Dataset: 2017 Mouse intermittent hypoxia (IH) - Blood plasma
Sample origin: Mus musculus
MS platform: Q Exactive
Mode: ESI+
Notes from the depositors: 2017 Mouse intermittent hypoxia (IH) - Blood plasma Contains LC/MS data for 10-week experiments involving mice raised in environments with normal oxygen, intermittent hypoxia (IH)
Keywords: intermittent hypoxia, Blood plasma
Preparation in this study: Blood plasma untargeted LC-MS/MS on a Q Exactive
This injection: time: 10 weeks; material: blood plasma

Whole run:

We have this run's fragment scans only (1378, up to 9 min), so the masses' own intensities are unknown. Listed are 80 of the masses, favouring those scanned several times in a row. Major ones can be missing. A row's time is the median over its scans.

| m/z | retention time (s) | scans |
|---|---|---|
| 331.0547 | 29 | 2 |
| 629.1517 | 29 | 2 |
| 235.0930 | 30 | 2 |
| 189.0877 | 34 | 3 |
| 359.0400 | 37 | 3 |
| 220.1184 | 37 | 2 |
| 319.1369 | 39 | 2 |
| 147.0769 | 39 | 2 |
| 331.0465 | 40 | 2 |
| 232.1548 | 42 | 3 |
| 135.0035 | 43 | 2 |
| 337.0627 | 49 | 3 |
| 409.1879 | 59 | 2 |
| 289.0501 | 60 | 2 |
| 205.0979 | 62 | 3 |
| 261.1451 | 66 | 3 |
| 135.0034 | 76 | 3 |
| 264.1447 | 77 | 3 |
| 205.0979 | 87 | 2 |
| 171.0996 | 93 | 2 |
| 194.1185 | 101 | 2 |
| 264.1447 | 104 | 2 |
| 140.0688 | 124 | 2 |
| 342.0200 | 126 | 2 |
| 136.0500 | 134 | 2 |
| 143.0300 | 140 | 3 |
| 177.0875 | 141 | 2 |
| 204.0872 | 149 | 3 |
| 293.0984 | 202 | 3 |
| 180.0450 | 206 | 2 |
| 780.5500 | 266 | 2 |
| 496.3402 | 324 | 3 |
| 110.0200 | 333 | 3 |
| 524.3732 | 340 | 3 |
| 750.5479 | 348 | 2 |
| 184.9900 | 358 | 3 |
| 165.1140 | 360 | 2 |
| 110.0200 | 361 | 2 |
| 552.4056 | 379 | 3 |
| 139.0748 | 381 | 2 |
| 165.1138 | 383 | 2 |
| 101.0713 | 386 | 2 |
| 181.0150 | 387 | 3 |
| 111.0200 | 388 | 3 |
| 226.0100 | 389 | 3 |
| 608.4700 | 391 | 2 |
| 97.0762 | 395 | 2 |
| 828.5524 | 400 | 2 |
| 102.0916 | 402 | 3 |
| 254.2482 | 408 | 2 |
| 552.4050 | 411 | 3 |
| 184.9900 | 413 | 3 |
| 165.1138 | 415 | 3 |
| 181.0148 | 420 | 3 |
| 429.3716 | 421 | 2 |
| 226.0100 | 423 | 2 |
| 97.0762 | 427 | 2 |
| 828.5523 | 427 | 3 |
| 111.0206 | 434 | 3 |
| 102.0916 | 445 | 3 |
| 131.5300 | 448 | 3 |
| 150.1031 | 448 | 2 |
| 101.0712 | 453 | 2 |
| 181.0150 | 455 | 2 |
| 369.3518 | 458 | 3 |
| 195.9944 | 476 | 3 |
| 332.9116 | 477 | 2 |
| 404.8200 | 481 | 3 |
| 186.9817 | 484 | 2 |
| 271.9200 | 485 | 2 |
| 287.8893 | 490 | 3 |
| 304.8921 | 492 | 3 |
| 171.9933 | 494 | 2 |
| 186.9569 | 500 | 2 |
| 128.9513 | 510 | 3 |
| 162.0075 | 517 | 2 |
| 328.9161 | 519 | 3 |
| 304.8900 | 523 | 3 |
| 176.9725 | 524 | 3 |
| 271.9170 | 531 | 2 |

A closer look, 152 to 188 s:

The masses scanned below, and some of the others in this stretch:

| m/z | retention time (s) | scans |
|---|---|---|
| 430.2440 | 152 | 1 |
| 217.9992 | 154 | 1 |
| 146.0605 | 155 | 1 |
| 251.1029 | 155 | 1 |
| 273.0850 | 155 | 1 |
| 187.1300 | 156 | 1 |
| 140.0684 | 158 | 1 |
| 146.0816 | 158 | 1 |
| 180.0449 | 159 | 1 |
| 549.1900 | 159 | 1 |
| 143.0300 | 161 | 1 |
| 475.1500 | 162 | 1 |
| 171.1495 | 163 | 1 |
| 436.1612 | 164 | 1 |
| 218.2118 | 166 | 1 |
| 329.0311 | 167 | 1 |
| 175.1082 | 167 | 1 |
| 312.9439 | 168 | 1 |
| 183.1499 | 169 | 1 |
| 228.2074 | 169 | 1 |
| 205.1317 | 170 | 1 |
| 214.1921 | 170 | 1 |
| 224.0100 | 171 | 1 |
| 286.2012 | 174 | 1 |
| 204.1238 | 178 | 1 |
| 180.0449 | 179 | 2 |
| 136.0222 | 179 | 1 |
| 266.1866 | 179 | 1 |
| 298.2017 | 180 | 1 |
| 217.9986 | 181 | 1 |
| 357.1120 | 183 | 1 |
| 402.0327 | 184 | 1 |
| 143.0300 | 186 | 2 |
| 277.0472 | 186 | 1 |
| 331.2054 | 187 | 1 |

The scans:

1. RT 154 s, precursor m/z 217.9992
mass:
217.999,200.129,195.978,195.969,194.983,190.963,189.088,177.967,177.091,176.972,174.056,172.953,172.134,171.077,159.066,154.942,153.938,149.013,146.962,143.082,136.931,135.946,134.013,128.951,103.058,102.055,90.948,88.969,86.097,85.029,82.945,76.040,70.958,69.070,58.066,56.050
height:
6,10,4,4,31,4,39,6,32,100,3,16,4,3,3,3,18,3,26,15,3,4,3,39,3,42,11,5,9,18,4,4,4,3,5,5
Likely iron adduct ion: FeC5H10N2O4+. Confidence 0.89.

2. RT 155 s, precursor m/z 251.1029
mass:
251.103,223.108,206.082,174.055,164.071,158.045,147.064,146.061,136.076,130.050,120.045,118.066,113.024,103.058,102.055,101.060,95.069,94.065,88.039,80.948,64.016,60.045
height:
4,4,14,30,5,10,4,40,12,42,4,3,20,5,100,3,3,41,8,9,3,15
[M+H]+ of C12H14N2O4; a weak lead is methyl 4-(2-aminophenyl)-2-formamido-4-oxobutanoate, COC(=O)C(CC(=O)c1ccccc1N)NC=O or something close to it. Confidence 0.51. Class: Carboxylic acids and derivatives.
Possible structures for C12H14N2O4 [M+H]+ (probability): methyl 4-(2-aminophenyl)-2-formamido-4-oxobutanoate, COC(=O)C(CC(=O)c1ccccc1N)NC=O 34%; none of these 66%
Assigned peaks: 60.045 C2H6NO+; 88.039 C3H6NO2+; 94.065 C6H8N+; 102.055 C4H8NO2+; 113.024 C5H5O3+; 120.045 C7H6NO+; 130.050 C5H8NO3+; 136.076 C8H10NO+; 146.061 C9H8NO+; 158.045 C6H8NO4+ loss of C6H7N; 164.071 C9H10NO2+ loss of C3H5NO2; 174.055 C10H8NO2+ loss of C2H7NO2; 206.082 C11H12NO3+ loss of CH3NO; 251.103 precursor

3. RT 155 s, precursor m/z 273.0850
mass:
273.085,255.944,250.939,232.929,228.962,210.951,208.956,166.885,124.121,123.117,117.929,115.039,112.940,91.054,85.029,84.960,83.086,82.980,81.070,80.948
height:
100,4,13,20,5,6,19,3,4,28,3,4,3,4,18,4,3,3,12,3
Elutes with scan 2, and the two masses fit one molecule, C12H14N2O4, as [M+H]+ there and [M+Na]+ here. That would make the ion C12H14N2NaO4+.

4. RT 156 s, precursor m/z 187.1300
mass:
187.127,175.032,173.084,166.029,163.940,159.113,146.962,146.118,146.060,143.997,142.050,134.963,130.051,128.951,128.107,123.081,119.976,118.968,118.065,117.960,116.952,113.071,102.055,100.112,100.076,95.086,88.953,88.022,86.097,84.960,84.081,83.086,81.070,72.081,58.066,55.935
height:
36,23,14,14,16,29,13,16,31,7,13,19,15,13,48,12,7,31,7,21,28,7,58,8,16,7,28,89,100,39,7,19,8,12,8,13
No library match. No confident formula. By mass alone: 113.071 C5H9N2O+.

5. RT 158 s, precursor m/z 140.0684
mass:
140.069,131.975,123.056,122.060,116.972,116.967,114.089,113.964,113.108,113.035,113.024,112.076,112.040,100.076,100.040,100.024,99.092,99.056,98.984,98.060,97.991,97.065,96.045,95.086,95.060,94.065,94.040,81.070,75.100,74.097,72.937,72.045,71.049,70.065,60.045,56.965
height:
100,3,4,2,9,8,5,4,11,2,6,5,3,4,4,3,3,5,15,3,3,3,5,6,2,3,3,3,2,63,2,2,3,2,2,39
Best ion formula, uncertain: C5H11NNaO2+. This spectrum alone may not be enough to confirm it. Some main peaks are unassigned, so the spectrum may be mixed.

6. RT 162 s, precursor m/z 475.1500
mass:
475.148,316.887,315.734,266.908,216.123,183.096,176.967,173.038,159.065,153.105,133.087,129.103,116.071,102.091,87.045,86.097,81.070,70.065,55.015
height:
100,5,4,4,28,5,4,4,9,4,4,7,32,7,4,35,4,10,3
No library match. Candidate ion formulas, none certain: C18H27N4O9S+, score 0.09. By mass alone: 133.087 C6H13O3+, 116.071 C5H10NO2+, 87.045 C4H7O2+, 86.097 C5H12N+, 81.070 C6H9+, 70.065 C4H8N+. Commonly read as 86.097 (leucine or isoleucine immonium), 70.065 (proline immonium), though other structures fit.

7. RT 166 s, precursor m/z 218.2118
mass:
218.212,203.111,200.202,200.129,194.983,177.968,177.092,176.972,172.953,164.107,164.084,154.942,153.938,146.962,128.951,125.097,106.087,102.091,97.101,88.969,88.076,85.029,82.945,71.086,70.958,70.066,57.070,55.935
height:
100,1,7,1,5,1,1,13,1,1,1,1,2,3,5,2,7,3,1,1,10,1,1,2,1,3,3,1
Composition C12H28NO2+; not identified further. Confidence 1.00.
Assigned peaks: 57.070 C4H9+; 71.086 C5H11+; 97.101 C7H13+; 200.202 C12H26NO+ loss of H2O; 218.212 precursor

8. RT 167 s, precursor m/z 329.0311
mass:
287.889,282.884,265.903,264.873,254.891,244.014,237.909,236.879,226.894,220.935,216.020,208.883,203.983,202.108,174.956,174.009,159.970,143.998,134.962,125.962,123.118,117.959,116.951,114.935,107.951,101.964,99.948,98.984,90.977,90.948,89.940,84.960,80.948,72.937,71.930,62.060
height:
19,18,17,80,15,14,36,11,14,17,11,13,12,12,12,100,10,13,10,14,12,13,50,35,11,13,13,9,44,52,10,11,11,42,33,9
Likely inorganic or metal-containing ion. Confidence 0.80.

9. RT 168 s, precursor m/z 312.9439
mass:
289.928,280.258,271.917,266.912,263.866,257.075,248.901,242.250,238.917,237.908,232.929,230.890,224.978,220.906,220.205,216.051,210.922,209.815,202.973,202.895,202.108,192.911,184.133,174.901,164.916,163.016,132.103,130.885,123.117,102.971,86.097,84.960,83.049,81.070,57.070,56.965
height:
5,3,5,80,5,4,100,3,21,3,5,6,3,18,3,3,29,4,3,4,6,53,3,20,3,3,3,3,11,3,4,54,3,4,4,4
Likely inorganic or metal-containing ion. Confidence 0.80.

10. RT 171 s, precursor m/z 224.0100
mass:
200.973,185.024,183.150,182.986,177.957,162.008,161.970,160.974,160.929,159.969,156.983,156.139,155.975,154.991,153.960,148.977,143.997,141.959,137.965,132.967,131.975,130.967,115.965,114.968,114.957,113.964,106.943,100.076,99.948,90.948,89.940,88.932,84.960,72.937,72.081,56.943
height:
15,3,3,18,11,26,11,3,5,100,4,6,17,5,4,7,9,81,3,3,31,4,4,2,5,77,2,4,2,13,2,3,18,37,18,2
Likely inorganic or metal-containing ion. Confidence 0.80.

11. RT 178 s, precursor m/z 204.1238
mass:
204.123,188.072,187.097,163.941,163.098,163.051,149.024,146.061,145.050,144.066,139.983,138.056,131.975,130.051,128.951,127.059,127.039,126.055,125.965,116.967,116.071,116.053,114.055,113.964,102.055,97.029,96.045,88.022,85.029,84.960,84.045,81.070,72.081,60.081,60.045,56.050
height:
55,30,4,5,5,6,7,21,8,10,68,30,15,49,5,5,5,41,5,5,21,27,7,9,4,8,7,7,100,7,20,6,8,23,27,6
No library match. No confident formula. By mass alone: 144.066 C6H10NO3+, 130.051 C5H8NO3+, 116.071 C5H10NO2+, 114.055 C5H8NO2+, 85.029 C4H5O2+, 84.045 C4H6NO+, 81.070 C6H9+, 72.081 C4H10N+, 60.081 C3H10N+, 60.045 C2H6NO+, 56.050 C3H6N+. Commonly read as 85.029 (the acylcarnitine marker), 84.045 (glutamate or glutamine fragment), though other structures fit.

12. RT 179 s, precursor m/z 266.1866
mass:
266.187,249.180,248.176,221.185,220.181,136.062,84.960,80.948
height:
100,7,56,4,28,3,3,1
C14H24N3O2+; most likely C14H23N3O2 as [M+H]+. No structure assigned. Confidence 0.86.
Assigned peaks: 220.181 C13H22N3+ loss of CH2O2; 248.176 C14H22N3O+ loss of H2O; 266.187 precursor

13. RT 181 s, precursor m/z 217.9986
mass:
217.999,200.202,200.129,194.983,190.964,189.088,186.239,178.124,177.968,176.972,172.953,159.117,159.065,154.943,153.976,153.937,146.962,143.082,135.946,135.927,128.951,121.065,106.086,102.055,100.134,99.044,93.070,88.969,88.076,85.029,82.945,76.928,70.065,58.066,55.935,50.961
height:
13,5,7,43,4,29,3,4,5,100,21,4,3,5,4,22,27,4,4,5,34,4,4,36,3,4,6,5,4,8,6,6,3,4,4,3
Likely iron adduct ion: FeC5H10N2O4+. Confidence 0.89.

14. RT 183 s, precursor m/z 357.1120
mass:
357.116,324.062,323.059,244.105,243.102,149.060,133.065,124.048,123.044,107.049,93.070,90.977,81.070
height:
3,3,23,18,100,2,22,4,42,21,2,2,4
Best ion formula, uncertain: C15H21N2O6S+. This ion alone may not settle the call.

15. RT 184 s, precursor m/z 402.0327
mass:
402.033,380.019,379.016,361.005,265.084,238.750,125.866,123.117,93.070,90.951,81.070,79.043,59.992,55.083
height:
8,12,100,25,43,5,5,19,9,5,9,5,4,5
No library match. No confident formula. By mass alone: 123.117 C9H15+, 93.070 C7H9+, 81.070 C6H9+.

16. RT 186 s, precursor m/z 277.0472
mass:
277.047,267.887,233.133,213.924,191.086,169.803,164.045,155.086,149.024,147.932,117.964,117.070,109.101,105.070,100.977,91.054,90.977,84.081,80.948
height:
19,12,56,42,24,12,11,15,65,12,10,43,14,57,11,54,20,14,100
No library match. No confident formula. By mass alone: 117.070 C9H9+, 109.101 C8H13+, 105.070 C8H9+, 91.054 C7H7+, 84.081 C5H10N+. Commonly read as 91.054 (benzyl or tropylium), though other structures fit.

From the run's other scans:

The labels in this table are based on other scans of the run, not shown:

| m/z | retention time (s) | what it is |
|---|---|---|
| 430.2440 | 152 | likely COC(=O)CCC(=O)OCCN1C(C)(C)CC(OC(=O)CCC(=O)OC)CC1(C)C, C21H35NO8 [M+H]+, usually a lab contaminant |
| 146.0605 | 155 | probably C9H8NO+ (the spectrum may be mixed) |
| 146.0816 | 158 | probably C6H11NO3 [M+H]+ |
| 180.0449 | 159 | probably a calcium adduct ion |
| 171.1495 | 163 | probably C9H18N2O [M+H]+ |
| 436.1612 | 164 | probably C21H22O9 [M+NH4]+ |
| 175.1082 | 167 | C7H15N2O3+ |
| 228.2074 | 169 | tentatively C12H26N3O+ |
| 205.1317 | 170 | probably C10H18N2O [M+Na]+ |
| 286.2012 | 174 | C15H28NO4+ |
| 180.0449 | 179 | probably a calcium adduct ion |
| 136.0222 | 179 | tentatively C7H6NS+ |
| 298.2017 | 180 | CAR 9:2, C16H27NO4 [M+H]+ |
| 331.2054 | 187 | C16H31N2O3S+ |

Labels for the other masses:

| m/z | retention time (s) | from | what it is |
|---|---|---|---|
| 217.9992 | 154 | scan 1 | probably an iron adduct ion |
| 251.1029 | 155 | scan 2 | tentatively methyl 4-(2-aminophenyl)-2-formamido-4-oxobutanoate or an isomer, C12H14N2O4 [M+H]+ |
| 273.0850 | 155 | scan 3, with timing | probably [M+Na]+ of the molecule that gives 251.1029 (C12H14N2O4) |
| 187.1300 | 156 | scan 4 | unlabelled |
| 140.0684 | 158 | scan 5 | tentatively C5H11NNaO2+ (the spectrum may be mixed) |
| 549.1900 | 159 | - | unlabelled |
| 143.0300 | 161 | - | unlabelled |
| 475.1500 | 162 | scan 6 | unlabelled |
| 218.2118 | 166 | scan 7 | C12H28NO2+ |
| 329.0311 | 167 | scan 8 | probably an inorganic or metal-containing ion |
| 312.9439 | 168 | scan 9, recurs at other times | probably an inorganic or metal-containing ion (perhaps background, or a peak's tail) |
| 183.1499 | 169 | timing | probably [M+H]+ of the molecule that gives 205.1317 (C10H18N2O) |
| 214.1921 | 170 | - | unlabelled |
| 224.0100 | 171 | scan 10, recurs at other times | probably an inorganic or metal-containing ion (perhaps background, or a peak's tail) |
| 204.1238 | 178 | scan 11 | unlabelled |
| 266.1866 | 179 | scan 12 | probably C14H23N3O2 [M+H]+ |
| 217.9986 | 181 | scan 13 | probably an iron adduct ion |
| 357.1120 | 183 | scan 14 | tentatively C15H21N2O6S+ |
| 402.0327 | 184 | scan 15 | unlabelled |
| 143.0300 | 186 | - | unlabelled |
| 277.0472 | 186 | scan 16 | unlabelled |

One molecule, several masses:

- At 155 s, 2 masses probably come from one molecule, tentatively methyl 4-(2-aminophenyl)-2-formamido-4-oxobutanoate or an isomer (C12H14N2O4): 251.1029 [M+H]+ and 273.0850 [M+Na]+.
- At 170 s, 2 masses probably come from one molecule, C10H18N2O: 205.1317 [M+Na]+ and 183.1499 [M+H]+.